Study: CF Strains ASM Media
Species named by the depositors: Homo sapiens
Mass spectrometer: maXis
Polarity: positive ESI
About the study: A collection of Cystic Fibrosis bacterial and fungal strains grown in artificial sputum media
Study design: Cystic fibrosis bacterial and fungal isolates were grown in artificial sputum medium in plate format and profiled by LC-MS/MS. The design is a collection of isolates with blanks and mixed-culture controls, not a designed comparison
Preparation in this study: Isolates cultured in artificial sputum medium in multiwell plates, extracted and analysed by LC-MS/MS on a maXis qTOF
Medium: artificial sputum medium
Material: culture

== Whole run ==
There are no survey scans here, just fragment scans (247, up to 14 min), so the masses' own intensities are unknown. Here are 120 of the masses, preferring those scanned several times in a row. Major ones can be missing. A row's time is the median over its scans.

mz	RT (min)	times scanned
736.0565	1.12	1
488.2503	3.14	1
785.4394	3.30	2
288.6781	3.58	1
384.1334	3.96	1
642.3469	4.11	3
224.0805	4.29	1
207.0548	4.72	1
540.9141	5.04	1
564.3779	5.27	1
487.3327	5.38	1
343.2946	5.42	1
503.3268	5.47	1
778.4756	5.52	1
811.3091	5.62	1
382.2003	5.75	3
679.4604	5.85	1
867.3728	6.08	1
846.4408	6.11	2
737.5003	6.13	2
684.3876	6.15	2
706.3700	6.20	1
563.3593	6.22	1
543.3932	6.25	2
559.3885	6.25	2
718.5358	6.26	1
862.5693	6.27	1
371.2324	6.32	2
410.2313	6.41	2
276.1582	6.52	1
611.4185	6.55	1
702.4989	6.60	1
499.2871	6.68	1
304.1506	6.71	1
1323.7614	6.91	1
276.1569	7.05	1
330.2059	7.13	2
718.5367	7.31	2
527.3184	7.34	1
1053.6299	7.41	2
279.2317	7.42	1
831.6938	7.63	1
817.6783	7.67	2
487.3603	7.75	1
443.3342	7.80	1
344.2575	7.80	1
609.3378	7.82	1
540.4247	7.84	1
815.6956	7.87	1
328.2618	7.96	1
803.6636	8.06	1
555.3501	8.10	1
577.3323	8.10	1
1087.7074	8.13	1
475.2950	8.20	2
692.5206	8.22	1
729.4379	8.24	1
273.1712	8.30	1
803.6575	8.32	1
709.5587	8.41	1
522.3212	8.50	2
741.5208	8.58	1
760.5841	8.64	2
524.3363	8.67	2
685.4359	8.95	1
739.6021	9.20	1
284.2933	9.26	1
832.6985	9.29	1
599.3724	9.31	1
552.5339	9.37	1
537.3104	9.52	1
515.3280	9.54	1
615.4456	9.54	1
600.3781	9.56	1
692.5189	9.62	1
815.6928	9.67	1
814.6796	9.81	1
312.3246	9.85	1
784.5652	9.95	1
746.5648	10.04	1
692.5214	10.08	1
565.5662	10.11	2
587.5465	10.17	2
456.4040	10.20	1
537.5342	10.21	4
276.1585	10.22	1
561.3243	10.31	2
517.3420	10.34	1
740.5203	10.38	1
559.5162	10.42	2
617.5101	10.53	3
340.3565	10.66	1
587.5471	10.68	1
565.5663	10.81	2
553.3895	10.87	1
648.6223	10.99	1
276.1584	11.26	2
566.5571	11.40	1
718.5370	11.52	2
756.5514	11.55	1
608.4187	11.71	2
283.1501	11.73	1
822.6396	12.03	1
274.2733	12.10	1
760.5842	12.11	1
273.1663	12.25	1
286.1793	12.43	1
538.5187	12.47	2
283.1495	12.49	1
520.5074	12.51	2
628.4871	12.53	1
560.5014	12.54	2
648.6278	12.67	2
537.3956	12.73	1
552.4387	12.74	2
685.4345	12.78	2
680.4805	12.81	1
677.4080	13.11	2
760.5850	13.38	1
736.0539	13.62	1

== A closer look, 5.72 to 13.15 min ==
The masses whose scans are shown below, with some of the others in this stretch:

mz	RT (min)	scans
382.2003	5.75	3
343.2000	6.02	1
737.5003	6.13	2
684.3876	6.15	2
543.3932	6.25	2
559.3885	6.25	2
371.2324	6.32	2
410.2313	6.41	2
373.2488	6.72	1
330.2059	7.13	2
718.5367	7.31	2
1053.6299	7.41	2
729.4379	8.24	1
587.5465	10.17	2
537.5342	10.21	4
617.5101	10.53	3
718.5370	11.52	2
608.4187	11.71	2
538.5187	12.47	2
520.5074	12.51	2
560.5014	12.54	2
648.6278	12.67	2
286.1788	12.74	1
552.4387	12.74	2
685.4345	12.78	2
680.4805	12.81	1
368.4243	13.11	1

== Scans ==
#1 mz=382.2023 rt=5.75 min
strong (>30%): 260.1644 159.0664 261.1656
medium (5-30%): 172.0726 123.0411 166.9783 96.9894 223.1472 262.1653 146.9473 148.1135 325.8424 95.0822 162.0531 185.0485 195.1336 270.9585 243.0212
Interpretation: Tentative composition C23H28NO4+. Estimated probability 0.63.
Peak assignments: m/z 148.1135 C10H14N+; m/z 159.0664 C7H11O4+; m/z 223.1472 C17H19+; m/z 260.1644 C16H22NO2+

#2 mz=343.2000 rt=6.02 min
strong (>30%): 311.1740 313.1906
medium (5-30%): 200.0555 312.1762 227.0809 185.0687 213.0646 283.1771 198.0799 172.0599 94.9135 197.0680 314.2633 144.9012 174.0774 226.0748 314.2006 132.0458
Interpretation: Losses from the precursor: CH2O to 313.1906, CH4O to 311.1740, C2H4O2 to 283.1771.

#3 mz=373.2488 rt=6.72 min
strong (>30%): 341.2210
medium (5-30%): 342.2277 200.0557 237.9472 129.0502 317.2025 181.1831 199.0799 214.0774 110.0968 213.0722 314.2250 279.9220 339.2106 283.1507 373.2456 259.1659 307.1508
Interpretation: Tentative composition C22H33N2O3+. Estimated probability 0.63.
Peak assignments: m/z 110.0968 C7H12N+; m/z 341.2210 C21H29N2O2+; m/z 373.2456 C22H33N2O3+ (precursor)

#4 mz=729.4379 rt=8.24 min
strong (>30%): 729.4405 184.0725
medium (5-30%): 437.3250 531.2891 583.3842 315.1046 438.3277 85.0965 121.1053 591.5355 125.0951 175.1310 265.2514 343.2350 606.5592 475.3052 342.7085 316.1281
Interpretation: Losses from the precursor: C6H10O4 to 583.3842.

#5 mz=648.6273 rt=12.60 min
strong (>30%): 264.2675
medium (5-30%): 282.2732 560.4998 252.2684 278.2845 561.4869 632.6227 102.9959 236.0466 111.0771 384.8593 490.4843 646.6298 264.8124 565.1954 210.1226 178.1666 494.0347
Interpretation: Probably Cer 42:2;O2, C42H81NO3, as [M+H]+.

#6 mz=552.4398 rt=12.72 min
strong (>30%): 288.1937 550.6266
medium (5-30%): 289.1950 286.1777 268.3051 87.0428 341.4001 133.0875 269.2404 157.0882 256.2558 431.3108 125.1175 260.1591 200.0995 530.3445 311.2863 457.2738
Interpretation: Tentative composition C36H58NO3+. Estimated probability 0.60.
Peak assignments: m/z 87.0428 C4H7O2+; m/z 288.1937 C18H26NO2+

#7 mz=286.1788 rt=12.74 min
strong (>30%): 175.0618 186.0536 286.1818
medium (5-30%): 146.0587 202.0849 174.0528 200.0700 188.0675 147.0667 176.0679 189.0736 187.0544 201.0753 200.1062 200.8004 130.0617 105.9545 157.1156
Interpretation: Likely formula C18H23NO2 ([M+H]+, ion C18H24NO2+). A better scan would help confirm this. Estimated probability 0.75.
Possible structures for C18H23NO2 [M+H]+ (probability): 1-hydroxy-2-(non-1-en-1-yl)quinolin-4-one, CCCCCCCC=Cc1cc(=O)c2ccccc2n1O, p=0.16; none of these, p=0.84
Peak assignments: m/z 146.0587 C9H8NO+; m/z 186.0536 C11H8NO2+; m/z 200.0700 C12H10NO2+; m/z 200.1062 C13H14NO+; m/z 202.0849 C12H12NO2+; m/z 286.1818 C18H24NO2+ (precursor)

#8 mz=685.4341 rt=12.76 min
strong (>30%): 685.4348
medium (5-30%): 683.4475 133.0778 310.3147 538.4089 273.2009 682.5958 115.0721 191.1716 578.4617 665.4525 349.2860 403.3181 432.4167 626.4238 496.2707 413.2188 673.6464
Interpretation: Ion formula C42H63NaO4P+; adduct and structure open. Another ion of the same compound would help confirm this.

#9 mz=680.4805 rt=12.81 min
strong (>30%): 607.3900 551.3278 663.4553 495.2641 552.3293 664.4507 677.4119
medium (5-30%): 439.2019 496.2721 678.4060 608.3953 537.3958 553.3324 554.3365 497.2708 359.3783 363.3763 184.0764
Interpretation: Tentative composition C42H67NO4P+. Estimated probability 0.61. Class: Organic phosphoric acids and derivatives.
Peak assignments: m/z 184.0764 C12H10NO+; m/z 439.2019 C26H32O4P+; m/z 495.2641 C30H40O4P+; m/z 551.3278 C34H48O4P+; m/z 607.3900 C38H56O4P+; m/z 663.4553 C42H64O4P+; m/z 664.4507 C41H63NO4P+

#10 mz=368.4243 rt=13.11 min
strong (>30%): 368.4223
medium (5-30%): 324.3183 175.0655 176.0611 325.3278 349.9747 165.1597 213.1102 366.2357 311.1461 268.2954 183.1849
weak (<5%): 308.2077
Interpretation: Tentative composition C25H54N+. A better scan would help confirm this.

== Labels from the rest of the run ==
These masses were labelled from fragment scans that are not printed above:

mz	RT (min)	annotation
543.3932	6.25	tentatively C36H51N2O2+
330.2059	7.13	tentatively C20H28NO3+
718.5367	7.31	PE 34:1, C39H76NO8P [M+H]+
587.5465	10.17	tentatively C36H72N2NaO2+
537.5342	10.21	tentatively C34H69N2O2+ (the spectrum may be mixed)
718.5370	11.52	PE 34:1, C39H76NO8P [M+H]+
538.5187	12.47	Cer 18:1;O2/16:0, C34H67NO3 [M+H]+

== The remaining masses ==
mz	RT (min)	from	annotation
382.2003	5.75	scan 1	tentatively C23H28NO4+
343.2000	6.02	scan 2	unassigned
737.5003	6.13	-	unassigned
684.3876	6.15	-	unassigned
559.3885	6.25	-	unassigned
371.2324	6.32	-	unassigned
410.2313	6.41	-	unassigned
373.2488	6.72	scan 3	tentatively C22H33N2O3+
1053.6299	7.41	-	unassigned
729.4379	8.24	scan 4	unassigned
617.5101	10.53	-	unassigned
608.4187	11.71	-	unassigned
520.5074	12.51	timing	probably [M+H-H2O]+ of the molecule that gives 538.5187 (Cer 18:1;O2/16:0)
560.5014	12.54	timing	probably [M+Na]+ of the molecule that gives 538.5187 (Cer 18:1;O2/16:0)
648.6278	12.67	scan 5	likely Cer 42:2;O2, C42H81NO3 [M+H]+
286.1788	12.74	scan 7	probably C18H23NO2 [M+H]+
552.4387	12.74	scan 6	tentatively C36H58NO3+
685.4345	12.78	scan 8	probably C42H63NaO4P+
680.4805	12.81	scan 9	tentatively C42H67NO4P+
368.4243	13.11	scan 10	tentatively C25H54N+

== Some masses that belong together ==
- At 12.47 min, 3 masses probably come from one molecule, Cer 18:1;O2/16:0 (C34H67NO3): 538.5187 [M+H]+, 560.5014 [M+Na]+ and 520.5074 [M+H-H2O]+.